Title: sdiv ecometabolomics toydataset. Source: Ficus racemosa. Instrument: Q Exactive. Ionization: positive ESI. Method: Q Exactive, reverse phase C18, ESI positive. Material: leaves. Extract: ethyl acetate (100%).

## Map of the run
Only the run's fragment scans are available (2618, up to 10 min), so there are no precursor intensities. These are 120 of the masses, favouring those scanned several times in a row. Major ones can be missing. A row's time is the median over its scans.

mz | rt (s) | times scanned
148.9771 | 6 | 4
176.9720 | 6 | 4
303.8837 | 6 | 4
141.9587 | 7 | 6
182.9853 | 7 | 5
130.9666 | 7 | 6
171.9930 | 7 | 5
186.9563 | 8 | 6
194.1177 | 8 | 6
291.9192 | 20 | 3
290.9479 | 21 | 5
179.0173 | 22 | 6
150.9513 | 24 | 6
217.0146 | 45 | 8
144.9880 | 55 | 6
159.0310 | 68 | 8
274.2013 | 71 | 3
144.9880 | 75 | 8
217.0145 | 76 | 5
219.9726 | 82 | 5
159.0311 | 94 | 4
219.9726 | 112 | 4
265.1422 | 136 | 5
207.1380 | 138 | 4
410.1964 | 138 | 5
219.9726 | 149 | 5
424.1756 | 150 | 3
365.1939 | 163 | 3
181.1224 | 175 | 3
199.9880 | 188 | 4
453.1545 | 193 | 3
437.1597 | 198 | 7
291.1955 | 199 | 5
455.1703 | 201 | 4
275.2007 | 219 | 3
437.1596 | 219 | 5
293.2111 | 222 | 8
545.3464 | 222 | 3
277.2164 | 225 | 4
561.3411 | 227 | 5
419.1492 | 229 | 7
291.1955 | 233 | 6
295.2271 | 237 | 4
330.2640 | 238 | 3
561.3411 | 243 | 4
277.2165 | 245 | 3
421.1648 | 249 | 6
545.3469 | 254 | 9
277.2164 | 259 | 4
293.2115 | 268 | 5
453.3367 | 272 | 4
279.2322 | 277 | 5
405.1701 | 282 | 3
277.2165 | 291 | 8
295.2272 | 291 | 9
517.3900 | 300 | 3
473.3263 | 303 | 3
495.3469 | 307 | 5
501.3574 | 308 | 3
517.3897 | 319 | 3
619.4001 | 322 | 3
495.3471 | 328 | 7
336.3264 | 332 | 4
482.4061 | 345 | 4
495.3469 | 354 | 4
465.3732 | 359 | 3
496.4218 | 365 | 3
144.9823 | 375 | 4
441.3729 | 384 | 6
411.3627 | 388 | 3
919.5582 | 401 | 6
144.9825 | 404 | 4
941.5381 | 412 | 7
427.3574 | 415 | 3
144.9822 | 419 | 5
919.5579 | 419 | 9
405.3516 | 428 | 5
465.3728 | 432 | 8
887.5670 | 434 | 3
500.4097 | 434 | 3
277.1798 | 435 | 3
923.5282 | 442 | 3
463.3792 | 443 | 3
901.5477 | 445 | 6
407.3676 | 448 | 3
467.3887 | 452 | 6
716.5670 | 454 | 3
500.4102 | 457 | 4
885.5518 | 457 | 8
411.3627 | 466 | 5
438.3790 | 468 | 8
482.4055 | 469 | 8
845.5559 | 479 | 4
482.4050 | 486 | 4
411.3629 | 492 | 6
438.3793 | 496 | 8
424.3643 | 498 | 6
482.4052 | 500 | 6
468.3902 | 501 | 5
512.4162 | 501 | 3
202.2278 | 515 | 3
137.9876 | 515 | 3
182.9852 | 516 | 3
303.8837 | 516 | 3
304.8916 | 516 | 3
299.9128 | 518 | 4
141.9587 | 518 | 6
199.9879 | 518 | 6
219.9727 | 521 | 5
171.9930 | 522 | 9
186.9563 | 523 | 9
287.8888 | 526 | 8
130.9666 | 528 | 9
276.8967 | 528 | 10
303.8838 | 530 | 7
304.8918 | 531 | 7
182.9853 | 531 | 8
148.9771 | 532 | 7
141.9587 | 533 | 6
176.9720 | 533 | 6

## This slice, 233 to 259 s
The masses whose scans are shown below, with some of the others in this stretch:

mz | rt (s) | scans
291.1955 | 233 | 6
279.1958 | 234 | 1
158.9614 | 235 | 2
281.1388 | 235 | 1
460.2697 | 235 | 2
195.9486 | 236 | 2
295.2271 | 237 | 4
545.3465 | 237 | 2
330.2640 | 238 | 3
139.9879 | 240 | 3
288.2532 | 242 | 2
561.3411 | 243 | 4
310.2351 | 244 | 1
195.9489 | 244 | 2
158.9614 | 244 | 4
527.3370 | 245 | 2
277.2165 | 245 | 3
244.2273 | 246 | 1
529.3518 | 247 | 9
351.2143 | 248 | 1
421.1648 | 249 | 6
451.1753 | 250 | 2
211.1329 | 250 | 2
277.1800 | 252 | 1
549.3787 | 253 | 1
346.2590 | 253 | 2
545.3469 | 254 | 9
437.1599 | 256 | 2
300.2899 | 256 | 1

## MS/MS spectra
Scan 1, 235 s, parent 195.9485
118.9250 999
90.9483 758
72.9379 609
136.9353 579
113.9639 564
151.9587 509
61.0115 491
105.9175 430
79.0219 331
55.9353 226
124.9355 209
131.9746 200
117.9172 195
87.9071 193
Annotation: Likely inorganic or metal-containing ion. Estimated probability 0.80.

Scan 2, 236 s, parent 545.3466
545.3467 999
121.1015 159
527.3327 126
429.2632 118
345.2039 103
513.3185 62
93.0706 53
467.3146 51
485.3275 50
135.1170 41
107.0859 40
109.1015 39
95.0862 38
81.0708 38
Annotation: Best ion formula, uncertain: C32H49O7+. A better scan would help confirm this. Estimated probability 0.77.
Fragment ions: m/z 545.3467 precursor; m/z 485.3275 C30H45O5+ (C2H4O2 lost); m/z 135.1170 C10H15+; m/z 109.1015 C8H13+; m/z 107.0859 C8H11+; m/z 95.0862 C7H11+; m/z 93.0706 C7H9+; m/z 81.0708 C6H9+

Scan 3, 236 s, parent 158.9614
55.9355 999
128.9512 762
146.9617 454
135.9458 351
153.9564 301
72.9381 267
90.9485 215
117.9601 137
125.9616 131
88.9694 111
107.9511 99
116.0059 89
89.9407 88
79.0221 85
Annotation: Likely salt cluster ion. Estimated probability 0.80.

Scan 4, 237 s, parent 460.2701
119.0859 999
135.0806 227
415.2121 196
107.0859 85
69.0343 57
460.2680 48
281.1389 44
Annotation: Best ion formula, uncertain: C26H38NO6+. A better scan would help confirm this. Estimated probability 0.77.
Fragment ions: m/z 460.2680 precursor; m/z 415.2121 C24H31O6+ (C2H7N lost); m/z 281.1389 C15H21O5+; m/z 135.0806 C9H11O+; m/z 119.0859 C9H11+; m/z 107.0859 C8H11+; m/z 69.0343 C4H5O+

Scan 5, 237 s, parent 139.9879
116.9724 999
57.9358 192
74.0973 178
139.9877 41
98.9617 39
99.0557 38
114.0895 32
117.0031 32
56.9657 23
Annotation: Likely inorganic or metal-containing ion. A better scan would help confirm this. Estimated probability 0.78.

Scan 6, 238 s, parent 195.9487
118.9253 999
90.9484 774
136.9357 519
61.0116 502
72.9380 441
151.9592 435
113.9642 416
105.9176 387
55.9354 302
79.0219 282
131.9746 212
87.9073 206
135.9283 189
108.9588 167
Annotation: Likely inorganic or metal-containing ion. Estimated probability 0.80.

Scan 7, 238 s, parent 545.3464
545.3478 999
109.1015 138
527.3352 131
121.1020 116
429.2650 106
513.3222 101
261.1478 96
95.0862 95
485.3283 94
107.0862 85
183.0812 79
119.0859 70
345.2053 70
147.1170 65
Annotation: Best ion formula, uncertain: C32H49O7+. A better scan would help confirm this. Estimated probability 0.72.
Fragment ions: m/z 545.3478 precursor; m/z 513.3222 C31H45O6+ (CH4O lost); m/z 485.3283 C30H45O5+ (C2H4O2 lost); m/z 429.2650 C26H37O5+; m/z 183.0812 C13H11O+; m/z 147.1170 C11H15+; m/z 119.0859 C9H11+; m/z 109.1015 C8H13+; m/z 107.0862 C8H11+; m/z 95.0862 C7H11+

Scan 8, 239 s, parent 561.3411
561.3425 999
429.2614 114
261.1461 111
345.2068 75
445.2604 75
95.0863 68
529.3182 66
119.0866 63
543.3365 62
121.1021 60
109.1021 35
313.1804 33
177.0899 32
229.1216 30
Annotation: Best ion formula, uncertain: C30H50NaO8+. A better scan would help confirm this. Estimated probability 0.81.
Fragment ions: m/z 561.3425 precursor; m/z 345.2068 C21H29O4+; m/z 229.1216 C13H18NaO2+; m/z 177.0899 C9H14NaO2+; m/z 119.0866 C9H11+; m/z 109.1021 C8H13+; m/z 95.0863 C7H11+

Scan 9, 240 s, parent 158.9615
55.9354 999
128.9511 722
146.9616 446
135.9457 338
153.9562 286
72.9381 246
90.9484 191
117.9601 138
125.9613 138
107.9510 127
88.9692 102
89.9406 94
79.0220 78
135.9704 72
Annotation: Likely salt cluster ion. Estimated probability 0.80.

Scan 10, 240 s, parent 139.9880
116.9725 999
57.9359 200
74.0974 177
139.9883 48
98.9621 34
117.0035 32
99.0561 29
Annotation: Likely inorganic or metal-containing ion. A better scan would help confirm this. Estimated probability 0.78.

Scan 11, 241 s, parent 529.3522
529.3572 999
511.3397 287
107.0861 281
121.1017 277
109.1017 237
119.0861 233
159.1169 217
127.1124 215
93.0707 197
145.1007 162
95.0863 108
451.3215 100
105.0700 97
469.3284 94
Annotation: Ion formula C32H49O6+; adduct and structure open. Estimated probability 1.00.
Fragment ions: m/z 529.3572 precursor; m/z 451.3215 C30H43O3+ (C2H6O3 lost); m/z 159.1169 C12H15+; m/z 127.1124 C8H15O+; m/z 119.0861 C9H11+; m/z 109.1017 C8H13+; m/z 107.0861 C8H11+; m/z 105.0700 C8H9+; m/z 95.0863 C7H11+; m/z 93.0707 C7H9+

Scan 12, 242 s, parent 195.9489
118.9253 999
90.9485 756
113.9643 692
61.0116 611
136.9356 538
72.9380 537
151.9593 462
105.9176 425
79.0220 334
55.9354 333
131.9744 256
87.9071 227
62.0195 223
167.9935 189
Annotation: Likely inorganic or metal-containing ion. Estimated probability 0.80.

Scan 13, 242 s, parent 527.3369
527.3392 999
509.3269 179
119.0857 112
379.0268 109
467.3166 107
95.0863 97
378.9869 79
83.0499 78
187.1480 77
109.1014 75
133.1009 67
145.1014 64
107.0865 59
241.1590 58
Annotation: Best ion formula, uncertain: C32H47O6+. Estimated probability 0.87.
Fragment ions: m/z 527.3392 precursor; m/z 509.3269 C32H45O5+ (H2O lost); m/z 467.3166 C30H43O4+ (C2H4O2 lost); m/z 241.1590 C17H21O+; m/z 187.1480 C14H19+; m/z 145.1014 C11H13+; m/z 119.0857 C9H11+; m/z 109.1014 C8H13+; m/z 107.0865 C8H11+; m/z 95.0863 C7H11+; m/z 83.0499 C5H7O+

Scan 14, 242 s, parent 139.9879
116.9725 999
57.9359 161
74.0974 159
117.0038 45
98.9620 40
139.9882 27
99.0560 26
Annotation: Likely inorganic or metal-containing ion. A better scan would help confirm this. Estimated probability 0.78.

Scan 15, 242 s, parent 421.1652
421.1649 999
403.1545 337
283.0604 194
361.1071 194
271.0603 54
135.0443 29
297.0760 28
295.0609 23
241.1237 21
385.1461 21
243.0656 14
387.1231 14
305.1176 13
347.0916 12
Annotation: Likely formula C25H24O6 ([M+H]+, ion C25H25O6+). Estimated probability 0.93. Class: Isoflavonoids.
Fragment ions: m/z 421.1649 precursor; m/z 403.1545 C25H23O5+ (H2O lost); m/z 387.1231 C24H19O5+; m/z 385.1461 C25H21O4+ (2 H2O lost); m/z 297.0760 C17H13O5+; m/z 295.0609 C17H11O5+; m/z 283.0604 C16H11O5+; m/z 271.0603 C15H11O5+; m/z 243.0656 C14H11O4+; m/z 241.1237 C16H17O2+; m/z 135.0443 C8H7O2+

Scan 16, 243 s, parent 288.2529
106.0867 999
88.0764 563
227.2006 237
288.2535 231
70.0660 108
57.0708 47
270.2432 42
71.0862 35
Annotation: [M+H]+ of Lauryl diethanolamide (C16H33NO3); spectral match. CCCCCCCCCCCC(=O)N(CCO)CCO Chain, branch and double-bond positions are not determined.
Fragment ions: m/z 288.2535 precursor; m/z 270.2432 C16H32NO2+ (H2O lost); m/z 227.2006 C14H27O2+ (C2H7NO lost); m/z 106.0867 C4H12NO2+; m/z 88.0764 C4H10NO+; m/z 71.0862 C5H11+; m/z 70.0660 C4H8N+; m/z 57.0708 C4H9+

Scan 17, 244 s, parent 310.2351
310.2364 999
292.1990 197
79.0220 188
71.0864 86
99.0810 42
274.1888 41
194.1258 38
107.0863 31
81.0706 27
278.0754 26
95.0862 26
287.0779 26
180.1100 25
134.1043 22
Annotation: Comes out with scan 16, and together they fit one molecule, C16H33NO3, as [M+H]+ there and [M+Na]+ here. So this ion is probably C16H33NNaO3+.

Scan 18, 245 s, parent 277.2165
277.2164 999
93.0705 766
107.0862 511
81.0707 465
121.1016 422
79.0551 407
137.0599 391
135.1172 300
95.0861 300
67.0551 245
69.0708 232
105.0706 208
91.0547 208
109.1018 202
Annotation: Ion formula C18H29O2+; adduct and structure open. Estimated probability 1.00. Class: Fatty Acyls.
Fragment ions: m/z 277.2164 precursor; m/z 137.0599 C8H9O2+; m/z 135.1172 C10H15+; m/z 109.1018 C8H13+; m/z 107.0862 C8H11+; m/z 105.0706 C8H9+; m/z 95.0861 C7H11+; m/z 93.0705 C7H9+; m/z 91.0547 C7H7+; m/z 81.0707 C6H9+; m/z 79.0551 C6H7+; m/z 69.0708 C5H9+; m/z 67.0551 C5H7+

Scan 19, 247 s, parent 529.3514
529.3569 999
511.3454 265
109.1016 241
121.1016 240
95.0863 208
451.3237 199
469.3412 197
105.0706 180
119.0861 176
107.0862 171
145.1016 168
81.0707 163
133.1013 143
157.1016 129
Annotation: Ion formula C32H49O6+; adduct and structure open. Estimated probability 1.00.
Fragment ions: m/z 529.3569 precursor; m/z 511.3454 C32H47O5+ (H2O lost); m/z 451.3237 C30H43O3+ (C2H6O3 lost); m/z 157.1016 C12H13+; m/z 145.1016 C11H13+; m/z 119.0861 C9H11+; m/z 109.1016 C8H13+; m/z 107.0862 C8H11+; m/z 105.0706 C8H9+; m/z 95.0863 C7H11+; m/z 81.0707 C6H9+

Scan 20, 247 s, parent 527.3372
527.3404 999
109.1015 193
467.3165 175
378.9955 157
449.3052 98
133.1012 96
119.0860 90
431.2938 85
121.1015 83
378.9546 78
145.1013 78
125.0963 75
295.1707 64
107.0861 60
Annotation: Ion formula C32H47O6+; adduct and structure open. Estimated probability 0.91.
Structure candidates for C32H46O6 [M+H]+, most likely first: CC(=O)OC1CCC2(C)C3=CCC45C(=O)OC(C)(C6CCC(C)(C)O6)C4(O)CCC5(C)C3=CCC2C1(C)C, p=0.29; none of these, p=0.71
Fragment ions: m/z 527.3404 precursor; m/z 467.3165 C30H43O4+ (C2H4O2 lost); m/z 295.1707 C20H23O2+; m/z 145.1013 C11H13+; m/z 125.0963 C8H13O+; m/z 119.0860 C9H11+; m/z 109.1015 C8H13+; m/z 107.0861 C8H11+

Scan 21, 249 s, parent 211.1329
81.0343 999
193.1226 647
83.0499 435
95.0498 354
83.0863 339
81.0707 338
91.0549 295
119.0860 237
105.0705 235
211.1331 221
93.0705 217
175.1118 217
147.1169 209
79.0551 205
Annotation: Ion formula C12H19O3+; adduct and structure open. Estimated probability 1.00.
Fragment ions: m/z 211.1331 precursor; m/z 193.1226 C12H17O2+ (H2O lost); m/z 175.1118 C12H15O+ (2 H2O lost); m/z 147.1169 C11H15+ (CH2O2 + H2O lost); m/z 119.0860 C9H11+ (C3H8O3 lost); m/z 105.0705 C8H9+; m/z 95.0498 C6H7O+; m/z 93.0705 C7H9+; m/z 91.0549 C7H7+; m/z 83.0863 C6H11+; m/z 83.0499 C5H7O+; m/z 81.0707 C6H9+; m/z 81.0343 C5H5O+; m/z 79.0551 C6H7+

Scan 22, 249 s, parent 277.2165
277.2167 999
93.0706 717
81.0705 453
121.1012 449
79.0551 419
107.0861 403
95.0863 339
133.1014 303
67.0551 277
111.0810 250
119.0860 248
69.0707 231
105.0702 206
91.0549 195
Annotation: Ion formula C18H29O2+; adduct and structure open. Estimated probability 1.00.
Fragment ions: m/z 277.2167 precursor; m/z 119.0860 C9H11+; m/z 111.0810 C7H11O+; m/z 107.0861 C8H11+; m/z 105.0702 C8H9+; m/z 95.0863 C7H11+; m/z 93.0706 C7H9+; m/z 91.0549 C7H7+; m/z 81.0705 C6H9+; m/z 79.0551 C6H7+; m/z 69.0707 C5H9+; m/z 67.0551 C5H7+

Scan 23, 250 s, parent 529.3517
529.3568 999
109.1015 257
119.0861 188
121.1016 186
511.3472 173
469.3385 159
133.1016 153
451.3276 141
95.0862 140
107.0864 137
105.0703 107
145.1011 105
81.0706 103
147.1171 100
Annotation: Ion formula C32H49O6+; adduct and structure open. Estimated probability 1.00.
Fragment ions: m/z 529.3568 precursor; m/z 147.1171 C11H15+; m/z 145.1011 C11H13+; m/z 119.0861 C9H11+; m/z 109.1015 C8H13+; m/z 107.0864 C8H11+; m/z 105.0703 C8H9+; m/z 95.0862 C7H11+; m/z 81.0706 C6H9+

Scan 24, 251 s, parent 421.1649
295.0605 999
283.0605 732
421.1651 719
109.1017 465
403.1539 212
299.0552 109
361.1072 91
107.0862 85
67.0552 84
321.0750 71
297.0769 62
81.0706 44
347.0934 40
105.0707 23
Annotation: Ion formula C25H25O6+; adduct and structure open. Estimated probability 0.99.
Fragment ions: m/z 421.1651 precursor; m/z 297.0769 C17H13O5+; m/z 295.0605 C17H11O5+; m/z 283.0605 C16H11O5+; m/z 109.1017 C8H13+; m/z 107.0862 C8H11+; m/z 81.0706 C6H9+; m/z 67.0552 C5H7+

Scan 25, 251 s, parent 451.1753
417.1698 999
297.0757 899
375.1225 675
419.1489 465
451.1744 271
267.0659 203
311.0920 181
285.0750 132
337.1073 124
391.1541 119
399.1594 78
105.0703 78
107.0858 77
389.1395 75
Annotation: Best ion formula, uncertain: C26H27O7+.

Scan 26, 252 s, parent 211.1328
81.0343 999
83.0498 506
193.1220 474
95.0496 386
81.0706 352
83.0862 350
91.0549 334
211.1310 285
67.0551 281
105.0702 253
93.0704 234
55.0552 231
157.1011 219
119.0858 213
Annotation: Ion formula C12H19O3+; adduct and structure open. Estimated probability 1.00.
Structure candidates for C12H18O3 [M+H]+, most likely first: 2-furan-octanoic acid, O=C(O)CCCCCCCc1ccco1, p=0.29; none of these, p=0.71
Fragment ions: m/z 157.1011 C12H13+ (3 H2O lost); m/z 119.0858 C9H11+ (C3H8O3 lost); m/z 105.0702 C8H9+; m/z 95.0496 C6H7O+; m/z 93.0704 C7H9+; m/z 91.0549 C7H7+; m/z 83.0862 C6H11+; m/z 83.0498 C5H7O+; m/z 81.0706 C6H9+; m/z 81.0343 C5H5O+; m/z 67.0551 C5H7+; m/z 55.0552 C4H7+

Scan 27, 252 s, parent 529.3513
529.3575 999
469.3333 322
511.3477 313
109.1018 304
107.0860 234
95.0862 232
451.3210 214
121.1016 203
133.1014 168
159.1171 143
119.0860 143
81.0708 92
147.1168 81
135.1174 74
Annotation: Ion formula C32H49O6+; adduct and structure open. Estimated probability 1.00.
Fragment ions: m/z 529.3575 precursor; m/z 469.3333 C30H45O4+ (C2H4O2 lost); m/z 159.1171 C12H15+; m/z 147.1168 C11H15+; m/z 135.1174 C10H15+; m/z 119.0860 C9H11+; m/z 109.1018 C8H13+; m/z 107.0860 C8H11+; m/z 95.0862 C7H11+; m/z 81.0708 C6H9+

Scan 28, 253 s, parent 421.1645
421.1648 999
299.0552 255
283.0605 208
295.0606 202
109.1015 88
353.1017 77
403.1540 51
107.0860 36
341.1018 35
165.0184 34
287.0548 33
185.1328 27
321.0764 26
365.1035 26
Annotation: Ion formula C25H25O6+; adduct and structure open. Estimated probability 0.96.
Fragment ions: m/z 421.1648 precursor; m/z 365.1035 C21H17O6+ (C4H8 lost); m/z 321.0764 C19H13O5+; m/z 295.0606 C17H11O5+; m/z 283.0605 C16H11O5+; m/z 185.1328 C14H17+; m/z 165.0184 C8H5O4+; m/z 109.1015 C8H13+; m/z 107.0860 C8H11+

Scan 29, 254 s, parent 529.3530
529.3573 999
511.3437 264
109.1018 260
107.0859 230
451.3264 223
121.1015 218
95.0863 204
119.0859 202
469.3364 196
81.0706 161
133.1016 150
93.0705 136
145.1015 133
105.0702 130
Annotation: Ion formula C32H49O6+; adduct and structure open. Estimated probability 1.00.
Fragment ions: m/z 529.3573 precursor; m/z 511.3437 C32H47O5+ (H2O lost); m/z 145.1015 C11H13+; m/z 119.0859 C9H11+; m/z 109.1018 C8H13+; m/z 107.0859 C8H11+; m/z 105.0702 C8H9+; m/z 95.0863 C7H11+; m/z 93.0705 C7H9+; m/z 81.0706 C6H9+

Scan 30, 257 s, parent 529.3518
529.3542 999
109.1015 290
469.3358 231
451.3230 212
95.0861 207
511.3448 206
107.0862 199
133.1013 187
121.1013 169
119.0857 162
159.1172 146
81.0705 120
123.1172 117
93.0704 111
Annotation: Ion formula C32H49O6+; adduct and structure open. Estimated probability 1.00.
Fragment ions: m/z 529.3542 precursor; m/z 511.3448 C32H47O5+ (H2O lost); m/z 451.3230 C30H43O3+ (C2H6O3 lost); m/z 159.1172 C12H15+; m/z 123.1172 C9H15+; m/z 119.0857 C9H11+; m/z 109.1015 C8H13+; m/z 107.0862 C8H11+; m/z 95.0861 C7H11+; m/z 93.0704 C7H9+; m/z 81.0705 C6H9+

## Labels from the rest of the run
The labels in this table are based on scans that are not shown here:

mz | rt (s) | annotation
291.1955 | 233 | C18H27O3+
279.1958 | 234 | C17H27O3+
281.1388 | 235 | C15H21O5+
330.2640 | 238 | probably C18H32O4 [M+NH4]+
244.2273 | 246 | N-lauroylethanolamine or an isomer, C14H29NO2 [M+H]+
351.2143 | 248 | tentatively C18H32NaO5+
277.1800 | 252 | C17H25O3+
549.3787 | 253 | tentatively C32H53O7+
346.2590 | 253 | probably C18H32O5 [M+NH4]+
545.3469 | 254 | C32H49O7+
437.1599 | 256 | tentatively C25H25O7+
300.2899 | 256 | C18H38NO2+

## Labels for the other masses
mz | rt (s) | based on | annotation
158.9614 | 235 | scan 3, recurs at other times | probably a salt cluster ion (perhaps background, or a peak's tail)
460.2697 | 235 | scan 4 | tentatively C26H38NO6+
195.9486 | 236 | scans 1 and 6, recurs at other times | probably an inorganic or metal-containing ion (perhaps background, or a peak's tail)
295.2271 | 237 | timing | probably [M+H-H2O]+ of the molecule that gives 330.2640 (C18H32O4)
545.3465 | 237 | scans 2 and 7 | tentatively C32H49O7+
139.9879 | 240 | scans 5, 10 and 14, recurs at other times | probably an inorganic or metal-containing ion (perhaps background, or a peak's tail)
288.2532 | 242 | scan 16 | putatively Lauryl diethanolamide or an isomer, C16H33NO3 [M+H]+, usually a lab contaminant
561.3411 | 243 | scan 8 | tentatively C30H50NaO8+
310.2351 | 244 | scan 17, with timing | probably [M+Na]+ of the molecule that gives 288.2532 (putatively Lauryl diethanolamide or an isomer), usually a lab contaminant
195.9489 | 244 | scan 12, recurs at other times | probably an inorganic or metal-containing ion (perhaps background, or a peak's tail)
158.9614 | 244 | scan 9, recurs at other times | probably a salt cluster ion (perhaps background, or a peak's tail)
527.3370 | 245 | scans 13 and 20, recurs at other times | tentatively C32H47O6+ (perhaps background, or a peak's tail)
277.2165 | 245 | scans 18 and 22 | C18H29O2+
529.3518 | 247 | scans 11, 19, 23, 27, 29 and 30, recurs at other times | C32H49O6+ (perhaps background, or a peak's tail)
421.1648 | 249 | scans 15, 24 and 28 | probably C25H24O6 [M+H]+
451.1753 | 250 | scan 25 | tentatively C26H27O7+
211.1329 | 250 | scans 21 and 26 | C12H19O3+

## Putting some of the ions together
- At 238 s, 2 masses probably come from one molecule, C18H32O4: 330.2640 [M+NH4]+ and 295.2271 [M+H-H2O]+.
- At 242 s, 2 masses probably come from one molecule, putatively Lauryl diethanolamide or an isomer (C16H33NO3), usually a lab contaminant: 288.2532 [M+H]+ and 310.2351 [M+Na]+.